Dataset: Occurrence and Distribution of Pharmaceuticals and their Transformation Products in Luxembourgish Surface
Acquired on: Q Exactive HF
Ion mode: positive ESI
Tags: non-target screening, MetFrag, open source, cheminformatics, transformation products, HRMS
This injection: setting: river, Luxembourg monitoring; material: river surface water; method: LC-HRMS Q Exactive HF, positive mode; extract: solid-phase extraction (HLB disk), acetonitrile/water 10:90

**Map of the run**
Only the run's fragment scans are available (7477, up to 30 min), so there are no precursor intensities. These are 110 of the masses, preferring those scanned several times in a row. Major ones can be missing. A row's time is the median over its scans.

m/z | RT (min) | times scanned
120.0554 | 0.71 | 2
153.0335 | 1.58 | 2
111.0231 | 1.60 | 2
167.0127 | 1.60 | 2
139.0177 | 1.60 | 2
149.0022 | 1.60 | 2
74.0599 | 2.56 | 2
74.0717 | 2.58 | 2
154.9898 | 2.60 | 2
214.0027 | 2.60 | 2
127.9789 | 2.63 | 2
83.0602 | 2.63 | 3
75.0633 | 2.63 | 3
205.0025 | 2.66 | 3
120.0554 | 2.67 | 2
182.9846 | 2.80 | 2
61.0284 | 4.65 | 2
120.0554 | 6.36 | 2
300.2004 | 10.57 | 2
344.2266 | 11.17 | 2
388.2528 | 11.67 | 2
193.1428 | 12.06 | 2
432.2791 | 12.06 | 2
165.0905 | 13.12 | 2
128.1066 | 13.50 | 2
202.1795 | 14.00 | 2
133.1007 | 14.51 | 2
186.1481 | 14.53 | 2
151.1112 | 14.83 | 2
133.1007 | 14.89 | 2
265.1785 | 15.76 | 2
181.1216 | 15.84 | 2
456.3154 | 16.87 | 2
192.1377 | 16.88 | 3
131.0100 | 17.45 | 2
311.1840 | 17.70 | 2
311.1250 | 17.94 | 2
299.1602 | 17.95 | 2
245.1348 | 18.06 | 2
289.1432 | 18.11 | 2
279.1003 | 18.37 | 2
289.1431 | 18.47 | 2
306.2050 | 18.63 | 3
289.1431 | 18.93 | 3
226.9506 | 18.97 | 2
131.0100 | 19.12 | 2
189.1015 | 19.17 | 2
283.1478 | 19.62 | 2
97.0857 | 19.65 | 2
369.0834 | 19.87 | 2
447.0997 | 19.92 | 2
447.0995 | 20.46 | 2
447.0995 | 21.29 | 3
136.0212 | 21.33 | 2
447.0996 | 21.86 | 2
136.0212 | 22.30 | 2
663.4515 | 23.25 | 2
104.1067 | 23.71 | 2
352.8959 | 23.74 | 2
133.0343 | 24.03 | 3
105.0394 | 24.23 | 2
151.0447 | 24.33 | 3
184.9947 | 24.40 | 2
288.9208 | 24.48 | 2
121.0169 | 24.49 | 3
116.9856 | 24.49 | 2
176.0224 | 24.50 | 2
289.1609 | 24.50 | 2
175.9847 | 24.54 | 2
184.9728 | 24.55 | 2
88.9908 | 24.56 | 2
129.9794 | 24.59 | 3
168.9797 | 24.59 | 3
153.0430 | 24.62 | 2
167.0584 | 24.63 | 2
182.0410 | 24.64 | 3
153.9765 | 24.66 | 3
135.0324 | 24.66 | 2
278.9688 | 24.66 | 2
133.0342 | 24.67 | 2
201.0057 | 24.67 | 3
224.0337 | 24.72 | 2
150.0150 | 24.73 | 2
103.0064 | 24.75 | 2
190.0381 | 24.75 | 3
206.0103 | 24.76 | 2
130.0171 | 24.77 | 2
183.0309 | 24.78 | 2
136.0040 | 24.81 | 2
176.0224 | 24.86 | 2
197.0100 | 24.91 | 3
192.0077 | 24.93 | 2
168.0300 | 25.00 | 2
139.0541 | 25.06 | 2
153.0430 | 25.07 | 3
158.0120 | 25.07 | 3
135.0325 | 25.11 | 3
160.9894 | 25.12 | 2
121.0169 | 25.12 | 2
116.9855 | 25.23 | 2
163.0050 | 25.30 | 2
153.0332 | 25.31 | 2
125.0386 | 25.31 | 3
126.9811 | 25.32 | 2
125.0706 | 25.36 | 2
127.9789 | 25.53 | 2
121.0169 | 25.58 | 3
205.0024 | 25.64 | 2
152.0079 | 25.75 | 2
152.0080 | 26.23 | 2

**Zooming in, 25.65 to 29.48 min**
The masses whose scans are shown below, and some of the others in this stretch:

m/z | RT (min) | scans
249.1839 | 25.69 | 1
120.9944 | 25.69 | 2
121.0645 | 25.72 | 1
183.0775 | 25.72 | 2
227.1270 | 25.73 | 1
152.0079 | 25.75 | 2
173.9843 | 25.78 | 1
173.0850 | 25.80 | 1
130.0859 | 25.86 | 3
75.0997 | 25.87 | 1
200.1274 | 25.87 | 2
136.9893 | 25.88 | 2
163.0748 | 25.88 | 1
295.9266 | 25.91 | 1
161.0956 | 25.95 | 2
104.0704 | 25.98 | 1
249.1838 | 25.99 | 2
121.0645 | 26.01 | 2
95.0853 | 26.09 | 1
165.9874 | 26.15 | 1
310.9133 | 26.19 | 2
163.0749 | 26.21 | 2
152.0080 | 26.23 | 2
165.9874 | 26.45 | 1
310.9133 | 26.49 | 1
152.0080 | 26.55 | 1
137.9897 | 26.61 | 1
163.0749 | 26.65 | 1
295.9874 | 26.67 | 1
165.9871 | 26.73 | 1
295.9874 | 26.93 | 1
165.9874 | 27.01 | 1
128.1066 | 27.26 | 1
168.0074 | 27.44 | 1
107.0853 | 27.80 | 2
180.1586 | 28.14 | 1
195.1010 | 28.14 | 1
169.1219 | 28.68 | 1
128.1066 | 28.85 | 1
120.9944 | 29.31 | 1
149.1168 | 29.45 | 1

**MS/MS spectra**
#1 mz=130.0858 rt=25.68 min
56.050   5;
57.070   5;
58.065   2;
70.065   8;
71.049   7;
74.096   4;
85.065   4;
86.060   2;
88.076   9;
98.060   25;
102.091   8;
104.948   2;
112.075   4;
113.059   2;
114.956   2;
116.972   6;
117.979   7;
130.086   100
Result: Composition C6H12NO2+; not identified further.
Peak formulas, by exact mass: 130.086 = C6H12NO2+ precursor | 113.059 = C6H9O2+ (NH3 lost) | 112.075 = C6H10NO+ (H2O lost) | 102.091 = C5H12NO+ (CO lost) | 98.060 = C5H8NO+ (CH4O lost) | 88.076 = C4H10NO+ (C2H2O lost) | 86.060 = C4H8NO+ (C2H4O lost) | 85.065 = C5H9O+ (CH3NO lost) | 74.096 = C4H12N+ (C2O2 lost) | 71.049 = C4H7O+ (C2H5NO lost) | 70.065 = C4H8N+ (C2H4O2 lost) | 58.065 = C3H8N+ (C3H4O2 lost) | 57.070 = C4H9+ (C2H3NO2 lost) | 56.050 = C3H6N+ (C3H6O2 lost)

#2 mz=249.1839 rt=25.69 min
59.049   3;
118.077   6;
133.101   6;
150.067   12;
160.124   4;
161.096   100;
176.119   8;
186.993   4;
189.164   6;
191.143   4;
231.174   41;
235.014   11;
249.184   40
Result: Ion formula probably C16H25O2+.
Peak formulas, by exact mass: 249.184 = C16H25O2+ precursor | 231.174 = C16H23O+ (H2O lost) | 191.143 = C13H19O+ (C3H6O lost) | 189.164 = C14H21+ (C2H4O2 lost) | 161.096 = C11H13O+ (C5H12O lost) | 150.067 = C9H10O2+• | 133.101 = C10H13+

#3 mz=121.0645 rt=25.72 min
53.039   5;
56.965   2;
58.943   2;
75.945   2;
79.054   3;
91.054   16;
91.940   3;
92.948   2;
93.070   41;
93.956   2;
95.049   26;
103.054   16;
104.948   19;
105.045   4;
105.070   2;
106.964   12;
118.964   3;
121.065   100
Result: Composition C8H9O+; not identified further.
Peak formulas, by exact mass: 121.065 = C8H9O+ precursor | 103.054 = C8H7+ (H2O lost) | 95.049 = C6H7O+ (C2H2 lost) | 93.070 = C7H9+ (CO lost) | 91.054 = C7H7+ (CH2O lost) | 79.054 = C6H7+ (C2H2O lost) | 53.039 = C4H5+ (C4H4O lost)

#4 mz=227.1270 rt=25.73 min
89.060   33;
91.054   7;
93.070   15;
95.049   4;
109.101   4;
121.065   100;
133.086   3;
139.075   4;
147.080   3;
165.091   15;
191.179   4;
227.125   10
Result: Ion formula probably C12H19O4+.
Peak formulas, by exact mass: 227.125 = C12H19O4+ precursor | 165.091 = C10H13O2+ (C2H6O2 lost) | 139.075 = C8H11O2+ (C4H8O2 lost) | 121.065 = C8H9O+ | 93.070 = C7H9+ | 91.054 = C7H7+ | 89.060 = C4H9O2+

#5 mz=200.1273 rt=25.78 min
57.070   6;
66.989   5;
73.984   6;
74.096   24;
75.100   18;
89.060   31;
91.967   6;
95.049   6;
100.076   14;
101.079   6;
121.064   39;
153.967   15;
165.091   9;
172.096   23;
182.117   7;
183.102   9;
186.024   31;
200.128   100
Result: Composition C10H18NO3+; not identified further.
Peak formulas, by exact mass: 200.128 = C10H18NO3+ precursor | 183.102 = C10H15O3+ (NH3 lost) | 182.117 = C10H16NO2+ (H2O lost) | 172.096 = C8H14NO3+ (C2H4 lost) | 165.091 = C10H13O2+ (H2O + NH3 lost) | 121.064 = C8H9O+ | 95.049 = C6H7O+ | 89.060 = C4H9O2+ | 57.070 = C4H9+

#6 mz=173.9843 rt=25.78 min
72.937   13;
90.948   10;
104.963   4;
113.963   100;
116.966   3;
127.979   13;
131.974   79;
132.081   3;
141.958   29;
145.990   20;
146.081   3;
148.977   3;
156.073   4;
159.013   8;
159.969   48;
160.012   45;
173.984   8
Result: Reads as inorganic or metal-containing ion.

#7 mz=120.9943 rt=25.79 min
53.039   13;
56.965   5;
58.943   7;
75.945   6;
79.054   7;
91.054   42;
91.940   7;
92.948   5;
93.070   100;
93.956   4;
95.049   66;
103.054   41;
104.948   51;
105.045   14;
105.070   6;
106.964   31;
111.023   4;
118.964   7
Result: Reads as inorganic or metal-containing ion. This scan alone may not settle the call.

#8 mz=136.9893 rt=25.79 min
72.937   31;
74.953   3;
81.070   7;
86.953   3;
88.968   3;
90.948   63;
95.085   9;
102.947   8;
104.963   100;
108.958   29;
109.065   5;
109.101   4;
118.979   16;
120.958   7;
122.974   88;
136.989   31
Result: Reads as inorganic or metal-containing ion.

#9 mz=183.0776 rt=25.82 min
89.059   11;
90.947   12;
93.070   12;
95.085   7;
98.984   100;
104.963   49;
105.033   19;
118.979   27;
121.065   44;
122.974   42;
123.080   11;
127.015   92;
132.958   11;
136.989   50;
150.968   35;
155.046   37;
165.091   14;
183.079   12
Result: Composition C11H12NaO+; not identified further. Another ion of the same compound would help confirm this.
Peak formulas, by exact mass: 183.079 = C11H12NaO+ precursor | 155.046 = C9H8NaO+ (C2H4 lost) | 127.015 = C7H4NaO+ (C4H8 lost) | 123.080 = C8H11O+ (C3HNa lost) | 121.065 = C8H9O+ (C3H3Na lost) | 105.033 = C7H5O+ (C4H7Na lost) | 95.085 = C7H11+ (C4HNaO lost) | 93.070 = C7H9+ (C4H3NaO lost)

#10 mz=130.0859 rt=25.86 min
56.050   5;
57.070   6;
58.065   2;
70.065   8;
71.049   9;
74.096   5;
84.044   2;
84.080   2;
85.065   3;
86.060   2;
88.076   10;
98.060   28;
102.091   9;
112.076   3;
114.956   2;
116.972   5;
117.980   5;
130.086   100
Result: Composition C6H12NO2+; not identified further.
Peak formulas, by exact mass: 130.086 = C6H12NO2+ precursor | 112.076 = C6H10NO+ (H2O lost) | 102.091 = C5H12NO+ (CO lost) | 98.060 = C5H8NO+ (CH4O lost) | 88.076 = C4H10NO+ (C2H2O lost) | 86.060 = C4H8NO+ (C2H4O lost) | 85.065 = C5H9O+ (CH3NO lost) | 84.080 = C5H10N+ (CH2O2 lost) | 84.044 = C4H6NO+ (C2H6O lost) | 74.096 = C4H12N+ (C2O2 lost) | 71.049 = C4H7O+ (C2H5NO lost) | 70.065 = C4H8N+ (C2H4O2 lost) | 58.065 = C3H8N+ (C3H4O2 lost) | 57.070 = C4H9+ (C2H3NO2 lost) | 56.050 = C3H6N+ (C3H6O2 lost)

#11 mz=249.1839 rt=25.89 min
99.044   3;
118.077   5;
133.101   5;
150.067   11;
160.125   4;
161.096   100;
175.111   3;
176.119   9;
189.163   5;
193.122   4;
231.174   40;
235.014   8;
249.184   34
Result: Ion formula probably C16H25O2+.
Peak formulas, by exact mass: 249.184 = C16H25O2+ precursor | 231.174 = C16H23O+ (H2O lost) | 189.163 = C14H21+ (C2H4O2 lost) | 161.096 = C11H13O+ (C5H12O lost) | 150.067 = C9H10O2+• | 133.101 = C10H13+

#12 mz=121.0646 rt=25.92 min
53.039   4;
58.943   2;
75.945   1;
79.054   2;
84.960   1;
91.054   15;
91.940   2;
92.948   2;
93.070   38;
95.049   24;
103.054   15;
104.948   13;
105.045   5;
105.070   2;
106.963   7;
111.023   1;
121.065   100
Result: Composition C8H9O+; not identified further. May be an in-source fragment.
Peak formulas, by exact mass: 121.065 = C8H9O+ precursor | 103.054 = C8H7+ (H2O lost) | 95.049 = C6H7O+ (C2H2 lost) | 93.070 = C7H9+ (CO lost) | 91.054 = C7H7+ (CH2O lost) | 79.054 = C6H7+ (C2H2O lost) | 53.039 = C4H5+ (C4H4O lost)

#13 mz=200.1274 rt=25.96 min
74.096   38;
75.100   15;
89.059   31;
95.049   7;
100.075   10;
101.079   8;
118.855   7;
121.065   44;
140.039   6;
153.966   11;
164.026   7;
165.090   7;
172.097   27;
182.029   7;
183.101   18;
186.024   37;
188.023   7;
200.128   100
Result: Composition C10H18NO3+; not identified further.
Peak formulas, by exact mass: 200.128 = C10H18NO3+ precursor | 183.101 = C10H15O3+ (NH3 lost) | 172.097 = C8H14NO3+ (C2H4 lost) | 165.090 = C10H13O2+ (H2O + NH3 lost) | 121.065 = C8H9O+ | 95.049 = C6H7O+ | 89.059 = C4H9O2+

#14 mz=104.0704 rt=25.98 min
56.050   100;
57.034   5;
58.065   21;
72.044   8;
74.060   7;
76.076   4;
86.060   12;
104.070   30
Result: Composition C4H10NO2+; not identified further.
Peak formulas, by exact mass: 104.070 = C4H10NO2+ precursor | 86.060 = C4H8NO+ (H2O lost) | 74.060 = C3H8NO+ (CH2O lost) | 72.044 = C3H6NO+ (CH4O lost) | 58.065 = C3H8N+ (CH2O2 lost) | 57.034 = C3H5O+ (CH5NO lost) | 56.050 = C3H6N+ (CH4O2 lost)

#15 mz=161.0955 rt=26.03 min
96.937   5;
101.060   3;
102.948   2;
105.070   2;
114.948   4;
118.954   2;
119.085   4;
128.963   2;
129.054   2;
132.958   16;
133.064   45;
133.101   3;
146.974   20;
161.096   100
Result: Composition C11H13O+; not identified further.
Peak formulas, by exact mass: 161.096 = C11H13O+ precursor | 133.101 = C10H13+ (CO lost) | 133.064 = C9H9O+ (C2H4 lost) | 119.085 = C9H11+ (C2H2O lost) | 105.070 = C8H9+ (C3H4O lost)

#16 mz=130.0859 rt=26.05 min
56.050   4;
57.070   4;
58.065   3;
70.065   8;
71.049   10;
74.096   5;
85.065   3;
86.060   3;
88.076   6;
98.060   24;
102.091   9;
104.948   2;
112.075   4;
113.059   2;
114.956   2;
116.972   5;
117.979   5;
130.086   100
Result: Composition C6H12NO2+; not identified further.
Peak formulas, by exact mass: 130.086 = C6H12NO2+ precursor | 113.059 = C6H9O2+ (NH3 lost) | 112.075 = C6H10NO+ (H2O lost) | 102.091 = C5H12NO+ (CO lost) | 98.060 = C5H8NO+ (CH4O lost) | 88.076 = C4H10NO+ (C2H2O lost) | 86.060 = C4H8NO+ (C2H4O lost) | 85.065 = C5H9O+ (CH3NO lost) | 74.096 = C4H12N+ (C2O2 lost) | 71.049 = C4H7O+ (C2H5NO lost) | 70.065 = C4H8N+ (C2H4O2 lost) | 58.065 = C3H8N+ (C3H4O2 lost) | 57.070 = C4H9+ (C2H3NO2 lost) | 56.050 = C3H6N+ (C3H6O2 lost)

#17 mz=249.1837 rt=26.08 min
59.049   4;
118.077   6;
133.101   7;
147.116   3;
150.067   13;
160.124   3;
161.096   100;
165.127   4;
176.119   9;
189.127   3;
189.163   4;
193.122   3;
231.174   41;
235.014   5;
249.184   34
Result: Ion formula probably C16H25O2+.
Peak formulas, by exact mass: 249.184 = C16H25O2+ precursor | 231.174 = C16H23O+ (H2O lost) | 161.096 = C11H13O+ (C5H12O lost) | 150.067 = C9H10O2+• | 133.101 = C10H13+

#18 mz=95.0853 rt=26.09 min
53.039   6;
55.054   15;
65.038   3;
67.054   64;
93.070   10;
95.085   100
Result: Composition C7H11+; not identified further. May be an in-source fragment.
Peak formulas, by exact mass: 95.085 = C7H11+ precursor | 67.054 = C5H7+ (C2H4 lost) | 65.038 = C5H5+ (C2H6 lost) | 55.054 = C4H7+ (C3H4 lost) | 53.039 = C4H5+ (C3H6 lost)

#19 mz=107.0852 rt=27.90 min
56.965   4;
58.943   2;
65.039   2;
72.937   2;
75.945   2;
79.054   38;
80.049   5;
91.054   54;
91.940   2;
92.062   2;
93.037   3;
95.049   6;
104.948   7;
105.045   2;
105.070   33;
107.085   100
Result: Composition C8H11+; not identified further. This scan alone may not settle the call.
Peak formulas, by exact mass: 107.085 = C8H11+ precursor | 91.054 = C7H7+ (CH4 lost) | 79.054 = C6H7+ (C2H4 lost) | 65.039 = C5H5+ (C3H6 lost)

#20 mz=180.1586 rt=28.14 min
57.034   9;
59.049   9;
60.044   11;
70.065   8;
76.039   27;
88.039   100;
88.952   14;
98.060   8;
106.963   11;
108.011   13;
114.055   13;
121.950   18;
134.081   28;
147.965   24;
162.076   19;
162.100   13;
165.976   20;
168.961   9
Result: No formula scored well. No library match.

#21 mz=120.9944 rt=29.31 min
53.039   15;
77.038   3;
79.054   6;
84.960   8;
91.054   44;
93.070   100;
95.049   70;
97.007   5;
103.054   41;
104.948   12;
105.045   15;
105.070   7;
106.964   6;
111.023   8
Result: No formula scored well. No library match.

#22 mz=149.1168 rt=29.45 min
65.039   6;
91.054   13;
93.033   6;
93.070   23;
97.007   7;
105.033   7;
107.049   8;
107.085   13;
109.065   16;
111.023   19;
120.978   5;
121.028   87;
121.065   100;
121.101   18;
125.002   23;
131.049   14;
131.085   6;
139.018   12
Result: No formula scored well. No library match.

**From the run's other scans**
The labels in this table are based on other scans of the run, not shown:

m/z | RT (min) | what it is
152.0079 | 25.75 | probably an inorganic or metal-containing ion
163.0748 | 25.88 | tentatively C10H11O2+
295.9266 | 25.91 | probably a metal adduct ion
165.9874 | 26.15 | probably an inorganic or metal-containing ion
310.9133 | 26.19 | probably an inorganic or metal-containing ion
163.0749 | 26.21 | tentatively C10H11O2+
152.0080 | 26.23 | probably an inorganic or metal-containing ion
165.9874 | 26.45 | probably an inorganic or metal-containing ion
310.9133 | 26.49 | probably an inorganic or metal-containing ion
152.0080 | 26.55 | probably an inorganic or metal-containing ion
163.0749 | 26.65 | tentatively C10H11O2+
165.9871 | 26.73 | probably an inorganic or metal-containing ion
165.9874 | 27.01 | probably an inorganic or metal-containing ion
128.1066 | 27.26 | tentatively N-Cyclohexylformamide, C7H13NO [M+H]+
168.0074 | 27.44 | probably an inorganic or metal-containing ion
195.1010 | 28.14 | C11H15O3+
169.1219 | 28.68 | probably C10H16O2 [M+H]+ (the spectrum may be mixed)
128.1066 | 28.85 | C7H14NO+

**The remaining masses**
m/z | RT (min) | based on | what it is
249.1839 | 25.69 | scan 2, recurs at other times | tentatively C16H25O2+ (perhaps background, or a peak's tail)
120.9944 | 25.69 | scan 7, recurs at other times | probably an inorganic or metal-containing ion (perhaps background, or a peak's tail)
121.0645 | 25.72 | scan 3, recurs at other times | C8H9O+ (perhaps background, or a peak's tail)
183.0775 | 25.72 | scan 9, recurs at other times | probably C11H12NaO+ (perhaps background, or a peak's tail)
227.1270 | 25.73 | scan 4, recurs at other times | tentatively C12H19O4+ (perhaps background, or a peak's tail)
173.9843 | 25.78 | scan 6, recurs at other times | probably an inorganic or metal-containing ion (perhaps background, or a peak's tail)
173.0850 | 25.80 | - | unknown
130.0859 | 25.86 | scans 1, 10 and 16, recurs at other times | C6H12NO2+ (perhaps background, or a peak's tail)
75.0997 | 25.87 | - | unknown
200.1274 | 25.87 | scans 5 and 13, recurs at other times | C10H18NO3+ (perhaps background, or a peak's tail)
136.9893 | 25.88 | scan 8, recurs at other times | probably an inorganic or metal-containing ion (perhaps background, or a peak's tail)
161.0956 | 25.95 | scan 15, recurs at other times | C11H13O+ (perhaps background, or a peak's tail)
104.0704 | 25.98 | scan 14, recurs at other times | C4H10NO2+ (perhaps background, or a peak's tail)
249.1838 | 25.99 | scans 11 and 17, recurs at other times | tentatively C16H25O2+ (perhaps background, or a peak's tail)
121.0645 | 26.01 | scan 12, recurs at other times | C8H9O+ (perhaps background, or a peak's tail)
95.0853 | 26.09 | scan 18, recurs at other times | C7H11+ (perhaps background, or a peak's tail)
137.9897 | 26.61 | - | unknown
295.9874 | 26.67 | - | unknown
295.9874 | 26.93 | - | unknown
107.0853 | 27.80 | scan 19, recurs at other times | probably C8H11+ (perhaps background, or a peak's tail)
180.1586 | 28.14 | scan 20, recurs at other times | unknown (perhaps background, or a peak's tail)
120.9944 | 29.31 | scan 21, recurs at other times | unknown (perhaps background, or a peak's tail)
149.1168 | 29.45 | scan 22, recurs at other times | unknown (perhaps background, or a peak's tail)